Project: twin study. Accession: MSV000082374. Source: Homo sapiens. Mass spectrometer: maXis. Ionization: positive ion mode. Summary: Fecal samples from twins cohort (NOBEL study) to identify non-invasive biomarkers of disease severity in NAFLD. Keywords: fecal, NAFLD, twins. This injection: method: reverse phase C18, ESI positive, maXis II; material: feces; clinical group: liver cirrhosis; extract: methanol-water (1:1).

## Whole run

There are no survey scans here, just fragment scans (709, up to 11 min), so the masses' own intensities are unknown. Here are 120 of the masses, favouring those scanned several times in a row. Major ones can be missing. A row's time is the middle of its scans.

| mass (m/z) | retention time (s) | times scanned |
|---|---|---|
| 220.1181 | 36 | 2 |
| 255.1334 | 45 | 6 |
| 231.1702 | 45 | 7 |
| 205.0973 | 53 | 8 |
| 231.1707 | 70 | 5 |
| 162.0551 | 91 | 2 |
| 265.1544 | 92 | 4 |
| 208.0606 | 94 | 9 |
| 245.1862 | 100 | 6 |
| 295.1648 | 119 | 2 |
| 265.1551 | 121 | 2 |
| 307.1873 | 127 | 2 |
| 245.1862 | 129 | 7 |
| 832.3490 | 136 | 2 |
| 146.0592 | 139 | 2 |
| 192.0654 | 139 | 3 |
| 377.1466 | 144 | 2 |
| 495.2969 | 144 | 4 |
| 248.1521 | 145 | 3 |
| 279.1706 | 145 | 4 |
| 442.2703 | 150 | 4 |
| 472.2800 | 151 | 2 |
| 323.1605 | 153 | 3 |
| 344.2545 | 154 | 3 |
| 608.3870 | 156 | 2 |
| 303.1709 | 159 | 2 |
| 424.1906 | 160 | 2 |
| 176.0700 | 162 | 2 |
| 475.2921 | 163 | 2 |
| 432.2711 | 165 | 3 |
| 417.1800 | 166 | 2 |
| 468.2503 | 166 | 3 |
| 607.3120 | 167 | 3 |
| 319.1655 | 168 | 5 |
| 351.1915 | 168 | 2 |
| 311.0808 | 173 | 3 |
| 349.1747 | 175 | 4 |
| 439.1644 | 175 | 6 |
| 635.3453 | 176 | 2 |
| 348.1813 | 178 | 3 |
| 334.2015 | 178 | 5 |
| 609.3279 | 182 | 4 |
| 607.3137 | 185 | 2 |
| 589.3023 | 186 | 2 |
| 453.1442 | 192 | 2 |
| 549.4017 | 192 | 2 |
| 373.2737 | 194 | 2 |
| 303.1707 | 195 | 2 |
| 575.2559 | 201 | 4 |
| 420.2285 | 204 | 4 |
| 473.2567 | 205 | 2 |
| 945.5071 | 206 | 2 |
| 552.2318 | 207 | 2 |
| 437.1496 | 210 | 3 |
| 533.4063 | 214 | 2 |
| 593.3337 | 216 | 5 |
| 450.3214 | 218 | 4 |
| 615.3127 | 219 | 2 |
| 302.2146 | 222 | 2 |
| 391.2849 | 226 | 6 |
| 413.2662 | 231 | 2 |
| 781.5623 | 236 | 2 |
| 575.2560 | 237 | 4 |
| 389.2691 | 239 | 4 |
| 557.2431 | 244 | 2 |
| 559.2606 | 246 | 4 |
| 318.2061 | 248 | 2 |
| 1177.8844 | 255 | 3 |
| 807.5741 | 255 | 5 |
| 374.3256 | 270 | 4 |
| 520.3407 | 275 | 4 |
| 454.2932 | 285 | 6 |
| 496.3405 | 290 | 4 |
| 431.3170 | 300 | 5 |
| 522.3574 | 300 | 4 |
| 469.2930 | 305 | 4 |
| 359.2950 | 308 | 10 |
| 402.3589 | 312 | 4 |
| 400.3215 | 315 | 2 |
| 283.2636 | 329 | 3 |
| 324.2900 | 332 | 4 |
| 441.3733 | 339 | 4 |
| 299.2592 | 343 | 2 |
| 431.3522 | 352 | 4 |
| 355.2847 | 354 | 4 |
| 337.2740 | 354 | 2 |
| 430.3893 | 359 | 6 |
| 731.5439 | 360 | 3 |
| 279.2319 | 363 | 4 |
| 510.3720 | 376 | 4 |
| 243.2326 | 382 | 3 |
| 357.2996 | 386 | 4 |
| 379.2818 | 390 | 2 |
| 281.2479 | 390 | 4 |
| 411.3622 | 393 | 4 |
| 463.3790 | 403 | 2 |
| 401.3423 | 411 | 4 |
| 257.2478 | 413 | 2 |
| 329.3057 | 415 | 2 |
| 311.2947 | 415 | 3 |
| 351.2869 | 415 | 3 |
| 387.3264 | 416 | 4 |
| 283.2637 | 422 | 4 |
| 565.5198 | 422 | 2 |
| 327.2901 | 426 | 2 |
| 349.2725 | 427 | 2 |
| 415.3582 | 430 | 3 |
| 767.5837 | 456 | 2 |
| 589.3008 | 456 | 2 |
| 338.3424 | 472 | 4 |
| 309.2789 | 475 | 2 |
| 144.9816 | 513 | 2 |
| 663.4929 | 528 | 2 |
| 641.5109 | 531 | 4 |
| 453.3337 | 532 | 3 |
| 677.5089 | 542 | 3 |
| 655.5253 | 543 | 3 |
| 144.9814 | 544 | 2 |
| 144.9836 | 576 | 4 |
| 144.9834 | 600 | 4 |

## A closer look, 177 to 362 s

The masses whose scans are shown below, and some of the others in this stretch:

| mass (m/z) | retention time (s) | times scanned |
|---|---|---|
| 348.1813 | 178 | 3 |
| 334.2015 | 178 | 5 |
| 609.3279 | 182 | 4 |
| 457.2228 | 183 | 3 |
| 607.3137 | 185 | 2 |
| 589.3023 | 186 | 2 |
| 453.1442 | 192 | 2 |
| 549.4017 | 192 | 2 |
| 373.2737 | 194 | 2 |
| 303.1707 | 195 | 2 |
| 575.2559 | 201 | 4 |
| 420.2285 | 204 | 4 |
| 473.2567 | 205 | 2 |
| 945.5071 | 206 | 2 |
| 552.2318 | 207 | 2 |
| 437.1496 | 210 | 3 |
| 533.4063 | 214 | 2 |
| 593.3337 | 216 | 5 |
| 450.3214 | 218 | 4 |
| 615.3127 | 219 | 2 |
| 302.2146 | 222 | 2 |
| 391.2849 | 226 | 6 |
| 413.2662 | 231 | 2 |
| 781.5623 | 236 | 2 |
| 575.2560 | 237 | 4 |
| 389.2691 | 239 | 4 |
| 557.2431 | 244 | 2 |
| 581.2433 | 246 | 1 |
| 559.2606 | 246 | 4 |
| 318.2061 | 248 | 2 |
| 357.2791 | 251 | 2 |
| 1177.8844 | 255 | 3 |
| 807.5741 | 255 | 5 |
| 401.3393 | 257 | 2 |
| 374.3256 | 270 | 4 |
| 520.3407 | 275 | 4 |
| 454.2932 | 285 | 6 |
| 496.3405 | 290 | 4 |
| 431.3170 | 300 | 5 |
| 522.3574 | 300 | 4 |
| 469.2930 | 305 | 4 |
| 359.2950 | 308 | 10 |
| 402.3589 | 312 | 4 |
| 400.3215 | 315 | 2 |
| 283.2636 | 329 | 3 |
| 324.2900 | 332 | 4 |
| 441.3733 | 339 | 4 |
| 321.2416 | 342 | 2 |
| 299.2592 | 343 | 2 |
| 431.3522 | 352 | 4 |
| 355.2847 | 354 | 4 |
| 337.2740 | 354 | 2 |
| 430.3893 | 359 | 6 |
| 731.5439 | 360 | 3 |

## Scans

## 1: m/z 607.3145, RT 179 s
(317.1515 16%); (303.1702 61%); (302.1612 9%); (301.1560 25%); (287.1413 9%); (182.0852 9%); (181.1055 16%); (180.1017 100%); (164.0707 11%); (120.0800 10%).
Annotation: Peaks explained: 303.1702 C17H23N2O3+, 180.1017 C10H14NO2+. Likely formula C33H42N4O7 ([M+H]+, ion C33H43N4O7+). Likely class: Tetrapyrroles and derivatives.

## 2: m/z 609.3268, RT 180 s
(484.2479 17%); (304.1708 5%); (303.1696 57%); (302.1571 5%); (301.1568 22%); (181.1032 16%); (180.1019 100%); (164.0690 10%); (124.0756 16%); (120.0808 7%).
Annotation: Fragments: 484.2479 C31H34NO4+, 303.1696 C17H23N2O3+, 301.1568 C22H21O+, 180.1019 C10H14NO2+. Likely formula C33H44N4O7 ([M+H]+, ion C33H45N4O7+). Likely class: Tetrapyrroles and derivatives.

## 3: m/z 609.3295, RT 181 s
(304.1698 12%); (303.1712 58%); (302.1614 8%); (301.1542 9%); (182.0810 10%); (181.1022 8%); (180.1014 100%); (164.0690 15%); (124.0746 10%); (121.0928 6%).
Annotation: Likely formula C33H44N4O7 ([M+H]+, ion C33H45N4O7+). Likely class: Tetrapyrroles and derivatives.

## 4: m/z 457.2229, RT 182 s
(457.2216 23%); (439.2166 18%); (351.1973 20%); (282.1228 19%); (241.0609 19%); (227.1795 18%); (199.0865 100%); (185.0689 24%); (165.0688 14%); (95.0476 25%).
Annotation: Ion formula probably C26H33O7+. A better scan would help confirm this. Much of the strong signal is not assigned to this ion.

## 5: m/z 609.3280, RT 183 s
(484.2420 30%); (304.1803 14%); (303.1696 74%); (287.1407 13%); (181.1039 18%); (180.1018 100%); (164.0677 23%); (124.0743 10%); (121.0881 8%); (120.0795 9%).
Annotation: Fragment formulas: 484.2420 C26H34N3O6+, 304.1803 C20H22N3+, 303.1696 C17H23N2O3+, 180.1018 C10H14NO2+, 124.0743 C7H10NO+, 120.0795 C8H10N+. Likely formula C33H44N4O7 ([M+H]+, ion C33H45N4O7+). Likely class: Tetrapyrroles and derivatives.

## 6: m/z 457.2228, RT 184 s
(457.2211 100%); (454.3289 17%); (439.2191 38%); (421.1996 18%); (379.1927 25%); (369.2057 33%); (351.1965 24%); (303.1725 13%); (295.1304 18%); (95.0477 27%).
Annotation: Precursor loses 2 H2O to 421.1996. Ion formula probably C26H33O7+.

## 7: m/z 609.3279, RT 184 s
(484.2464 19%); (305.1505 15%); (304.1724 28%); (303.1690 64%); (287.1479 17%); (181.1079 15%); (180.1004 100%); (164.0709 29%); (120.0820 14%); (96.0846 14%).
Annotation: Assigned ions: 484.2464 C31H34NO4+, 303.1690 C17H23N2O3+, 180.1004 C10H14NO2+, 164.0709 C9H10NO2+. Ion formula probably C33H45N4O7+. Likely class: Tetrapyrroles and derivatives.

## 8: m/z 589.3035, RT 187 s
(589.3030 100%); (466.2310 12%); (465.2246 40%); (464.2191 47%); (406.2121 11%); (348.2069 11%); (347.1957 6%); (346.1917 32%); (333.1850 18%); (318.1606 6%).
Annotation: Likely formula C33H40N4O6 ([M+H]+, ion C33H41N4O6+). Likely class: Tetrapyrroles and derivatives.
Structure candidates for C33H40N4O6 [M+H]+, most likely first:
CC=C1C(=CC2=NC(=Cc3[nH]c(CC4NC(=O)C(CC)=C4C)c(C)c3CCC(=O)O)C(CCC(=O)O)=C2C)NC(=O)C1C (in silico) 10%
not listed 90%

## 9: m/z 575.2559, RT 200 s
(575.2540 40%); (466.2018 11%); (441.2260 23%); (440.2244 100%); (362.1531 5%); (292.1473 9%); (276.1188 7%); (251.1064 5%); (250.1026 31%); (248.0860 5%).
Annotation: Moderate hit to para-Hydroxyatorvastatin, CC(C)c1c(C(=O)Nc2ccc(O)cc2)c(-c2ccccc2)c(-c2ccc(F)cc2)n1CCC(O)CC(O)CC(=O)O; C33H35FN2O6 as [M+H]+. The formula is firmer than the structure. Ambiguous: ortho-Hydroxyatorvastatin (CC(C)c1c(C(=O)Nc2ccccc2O)c(-c2ccccc2)c(-c2ccc(F)cc2)n1CCC(O)CC(O)CC(=O)O) fits too.

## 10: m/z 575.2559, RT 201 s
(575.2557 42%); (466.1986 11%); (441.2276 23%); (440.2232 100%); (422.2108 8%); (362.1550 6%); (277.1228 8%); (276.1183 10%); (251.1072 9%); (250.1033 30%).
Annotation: Formula C33H35FN2O6, ion [M+H]+. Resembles para-Hydroxyatorvastatin (CC(C)c1c(C(=O)Nc2ccc(O)cc2)c(-c2ccccc2)c(-c2ccc(F)cc2)n1CCC(O)CC(O)CC(=O)O) but not peak for peak; possibly an isomer. The isomer ortho-Hydroxyatorvastatin (CC(C)c1c(C(=O)Nc2ccccc2O)c(-c2ccccc2)c(-c2ccc(F)cc2)n1CCC(O)CC(O)CC(=O)O) fits about as well.

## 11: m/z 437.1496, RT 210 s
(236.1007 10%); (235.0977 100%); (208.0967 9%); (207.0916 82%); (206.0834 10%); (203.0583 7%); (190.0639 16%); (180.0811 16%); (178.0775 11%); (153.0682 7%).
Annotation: Putatively Losartan carboxylic acid (C22H21ClN6O2, [M+H]+): CCCCc1nc(Cl)c(C(=O)O)n1Cc1ccc(-c2ccccc2-c2nn[nH]n2)cc1. Belongs to Benzene and substituted derivatives.

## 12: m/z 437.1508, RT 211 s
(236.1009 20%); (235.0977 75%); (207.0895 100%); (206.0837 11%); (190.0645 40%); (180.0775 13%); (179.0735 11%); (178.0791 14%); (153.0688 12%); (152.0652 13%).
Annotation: Assigned ions: 235.0977 C14H11N4+, 190.0645 C14H8N+, 153.0688 C12H9+. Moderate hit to Losartan carboxylic acid, CCCCc1nc(Cl)c(C(=O)O)n1Cc1ccc(-c2ccccc2-c2nn[nH]n2)cc1; C22H21ClN6O2 as [M+H]+. The formula is firmer than the structure. (Benzenoids / Benzene and substituted derivatives)

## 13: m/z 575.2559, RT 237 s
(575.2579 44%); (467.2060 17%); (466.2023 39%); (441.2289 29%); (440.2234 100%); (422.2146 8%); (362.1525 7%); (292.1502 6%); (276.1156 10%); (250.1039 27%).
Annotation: [M+H]+ of C33H35FN2O6. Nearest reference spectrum para-Hydroxyatorvastatin, CC(C)c1c(C(=O)Nc2ccc(O)cc2)c(-c2ccccc2)c(-c2ccc(F)cc2)n1CCC(O)CC(O)CC(=O)O; the fit is partial, so an isomer is as likely. Alternative with the same formula: ortho-Hydroxyatorvastatin (CC(C)c1c(C(=O)Nc2ccccc2O)c(-c2ccccc2)c(-c2ccc(F)cc2)n1CCC(O)CC(O)CC(=O)O).

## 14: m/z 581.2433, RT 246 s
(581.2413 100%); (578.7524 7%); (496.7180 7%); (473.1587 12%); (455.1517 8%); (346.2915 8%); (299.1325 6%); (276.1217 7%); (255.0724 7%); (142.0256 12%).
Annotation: Likely formula C33H35FN2O5 ([M+Na]+, ion C33H35FN2NaO5+). Likely class: Pyrroles. Another ion of the same compound would help confirm this.

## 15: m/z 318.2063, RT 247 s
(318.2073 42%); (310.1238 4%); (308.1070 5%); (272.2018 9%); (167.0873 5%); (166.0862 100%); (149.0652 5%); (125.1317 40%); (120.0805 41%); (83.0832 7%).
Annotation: Ion formula C19H28NO3+; adduct and structure open. Likely class: Carboxylic acids and derivatives.

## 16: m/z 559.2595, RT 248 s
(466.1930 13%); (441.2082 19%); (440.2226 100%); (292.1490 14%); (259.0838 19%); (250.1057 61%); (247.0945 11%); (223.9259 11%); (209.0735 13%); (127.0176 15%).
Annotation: Elutes with scan 14, and together they fit one molecule, C33H35FN2O5, as [M+Na]+ there and [M+H]+ here. So this ion is probably C33H36FN2O5+.
Structure candidates for C33H35FN2O5 [M+H]+, most likely first:
CC(C)c1c(C(=O)Nc2ccccc2)c(-c2ccc(F)cc2)c(-c2ccccc2)n1CCC(O)CC(O)CC(=O)O 12%
CC(C)c1c(C(=O)Nc2ccccc2)c(-c2ccccc2)c(-c2ccccc2F)n1CCC(O)CC(O)CC(=O)O 4%
not listed 84%

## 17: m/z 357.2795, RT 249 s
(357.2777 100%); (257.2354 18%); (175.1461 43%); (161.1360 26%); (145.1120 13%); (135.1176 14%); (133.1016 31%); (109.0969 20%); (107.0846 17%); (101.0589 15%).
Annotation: Ion formula probably C24H37O2+.

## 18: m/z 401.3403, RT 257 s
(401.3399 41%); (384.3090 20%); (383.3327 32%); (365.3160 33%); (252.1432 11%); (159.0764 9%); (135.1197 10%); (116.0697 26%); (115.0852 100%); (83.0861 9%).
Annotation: Ion formula probably C27H45O2+. A better scan would help confirm this. Much of the strong signal is not assigned to this ion.

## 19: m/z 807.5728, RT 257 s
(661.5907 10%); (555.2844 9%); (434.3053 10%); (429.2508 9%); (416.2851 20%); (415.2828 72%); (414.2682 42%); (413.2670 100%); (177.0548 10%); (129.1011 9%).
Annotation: Ion formula probably C48H80NaO8+.

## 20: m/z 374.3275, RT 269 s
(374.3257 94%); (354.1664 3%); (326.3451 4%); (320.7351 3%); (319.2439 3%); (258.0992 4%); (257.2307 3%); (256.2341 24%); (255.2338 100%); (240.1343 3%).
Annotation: Ion formula probably C21H44NO4+. A better scan would help confirm this.

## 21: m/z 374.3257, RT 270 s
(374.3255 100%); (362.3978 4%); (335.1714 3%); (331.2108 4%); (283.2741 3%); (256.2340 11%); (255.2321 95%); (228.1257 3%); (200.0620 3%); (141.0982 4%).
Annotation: Ion formula probably C21H44NO4+. A better scan would help confirm this.

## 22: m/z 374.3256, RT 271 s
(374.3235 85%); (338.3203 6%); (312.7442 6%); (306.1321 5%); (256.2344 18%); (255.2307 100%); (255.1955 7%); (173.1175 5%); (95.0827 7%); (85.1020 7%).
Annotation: Ion formula probably C21H44NO4+. A better scan would help confirm this.

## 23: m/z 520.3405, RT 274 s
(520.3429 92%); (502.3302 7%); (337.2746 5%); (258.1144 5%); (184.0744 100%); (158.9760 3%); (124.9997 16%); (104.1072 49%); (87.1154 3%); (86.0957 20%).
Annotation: Small ions: 104.1072 C5H14NO+, 86.0957 C5H12N+. Commonly read as 104.1072 (choline), though other structures fit. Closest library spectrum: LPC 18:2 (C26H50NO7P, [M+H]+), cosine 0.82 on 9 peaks; too weak to name it.

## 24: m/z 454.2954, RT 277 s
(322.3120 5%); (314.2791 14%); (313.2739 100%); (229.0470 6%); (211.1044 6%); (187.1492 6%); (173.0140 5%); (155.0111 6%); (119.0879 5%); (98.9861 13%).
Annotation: Ion formula probably C28H40NO4+.

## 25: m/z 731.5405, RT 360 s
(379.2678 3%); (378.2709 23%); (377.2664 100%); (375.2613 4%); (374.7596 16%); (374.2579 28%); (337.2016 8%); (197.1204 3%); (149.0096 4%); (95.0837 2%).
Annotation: Ion formula C42H76NaO8+; adduct and structure open.

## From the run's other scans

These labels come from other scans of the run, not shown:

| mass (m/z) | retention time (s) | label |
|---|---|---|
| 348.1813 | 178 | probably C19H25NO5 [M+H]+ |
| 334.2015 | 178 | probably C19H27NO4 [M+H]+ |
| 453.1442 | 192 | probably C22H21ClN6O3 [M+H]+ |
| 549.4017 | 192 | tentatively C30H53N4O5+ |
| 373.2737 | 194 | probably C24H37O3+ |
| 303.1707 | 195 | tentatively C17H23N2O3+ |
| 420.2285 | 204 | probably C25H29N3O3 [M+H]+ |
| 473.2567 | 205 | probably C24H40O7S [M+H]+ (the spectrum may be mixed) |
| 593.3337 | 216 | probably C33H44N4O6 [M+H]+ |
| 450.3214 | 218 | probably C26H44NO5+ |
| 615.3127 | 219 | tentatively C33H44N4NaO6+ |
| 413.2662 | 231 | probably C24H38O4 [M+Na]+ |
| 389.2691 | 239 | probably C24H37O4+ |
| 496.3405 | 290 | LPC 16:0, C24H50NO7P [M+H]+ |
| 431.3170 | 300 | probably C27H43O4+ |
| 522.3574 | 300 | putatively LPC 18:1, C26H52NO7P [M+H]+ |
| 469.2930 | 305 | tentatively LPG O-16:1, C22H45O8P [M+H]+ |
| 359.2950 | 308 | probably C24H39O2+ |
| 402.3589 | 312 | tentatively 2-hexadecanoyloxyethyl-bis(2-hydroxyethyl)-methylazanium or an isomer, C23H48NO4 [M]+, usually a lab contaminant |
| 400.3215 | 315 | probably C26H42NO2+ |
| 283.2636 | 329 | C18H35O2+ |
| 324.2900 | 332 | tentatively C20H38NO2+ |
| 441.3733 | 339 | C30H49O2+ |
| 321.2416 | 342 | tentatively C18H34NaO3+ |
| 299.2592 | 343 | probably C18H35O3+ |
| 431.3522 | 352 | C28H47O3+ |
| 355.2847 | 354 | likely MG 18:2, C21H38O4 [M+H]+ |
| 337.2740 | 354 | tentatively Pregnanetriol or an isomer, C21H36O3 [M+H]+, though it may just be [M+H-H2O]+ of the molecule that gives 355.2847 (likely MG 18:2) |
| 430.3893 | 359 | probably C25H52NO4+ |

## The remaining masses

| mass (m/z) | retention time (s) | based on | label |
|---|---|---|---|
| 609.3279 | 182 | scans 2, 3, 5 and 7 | probably C33H44N4O7 [M+H]+ |
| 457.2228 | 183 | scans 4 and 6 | tentatively C26H33O7+ (the spectrum may be mixed) |
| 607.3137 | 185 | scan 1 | probably C33H42N4O7 [M+H]+ |
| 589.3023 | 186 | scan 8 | probably C33H40N4O6 [M+H]+ |
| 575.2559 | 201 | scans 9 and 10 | tentatively para-Hydroxyatorvastatin or an isomer, C33H35FN2O6 [M+H]+ |
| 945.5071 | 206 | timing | probably [2M+H]+ of the molecule that gives 473.2567 (C24H40O7S) |
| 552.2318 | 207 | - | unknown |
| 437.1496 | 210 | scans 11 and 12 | putatively Losartan carboxylic acid, C22H21ClN6O2 [M+H]+ |
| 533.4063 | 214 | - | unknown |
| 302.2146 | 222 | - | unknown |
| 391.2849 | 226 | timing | probably [M+H]+ of the molecule that gives 413.2662 (C24H38O4) |
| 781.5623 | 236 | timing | probably [2M+H]+ of the molecule that gives 413.2662 (C24H38O4) |
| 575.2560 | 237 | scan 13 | tentatively para-Hydroxyatorvastatin or an isomer, C33H35FN2O6 [M+H]+ |
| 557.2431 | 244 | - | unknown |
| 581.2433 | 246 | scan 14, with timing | probably [M+Na]+ of the molecule that gives 559.2606 (C33H35FN2O5) |
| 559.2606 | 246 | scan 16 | probably C33H35FN2O5 [M+H]+ |
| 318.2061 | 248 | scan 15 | C19H28NO3+ |
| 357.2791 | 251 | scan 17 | tentatively C24H37O2+ |
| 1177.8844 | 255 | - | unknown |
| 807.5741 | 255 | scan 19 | tentatively C48H80NaO8+ |
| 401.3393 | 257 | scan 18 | tentatively C27H45O2+ (the spectrum may be mixed) |
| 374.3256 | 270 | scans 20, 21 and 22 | tentatively C21H44NO4+ |
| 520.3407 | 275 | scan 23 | unknown |
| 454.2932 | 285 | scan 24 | tentatively C28H40NO4+ |
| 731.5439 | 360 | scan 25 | C42H76NaO8+ |

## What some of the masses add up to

- At 205 s, 2 masses probably come from one molecule, C24H40O7S: 473.2567 [M+H]+ and 945.5071 [2M+H]+.
- At 231 s, 3 masses probably come from one molecule, C24H38O4: 413.2662 [M+Na]+, 391.2849 [M+H]+ and 781.5623 [2M+H]+.
- At 246 s, 2 masses probably come from one molecule, C33H35FN2O5: 559.2606 [M+H]+ and 581.2433 [M+Na]+.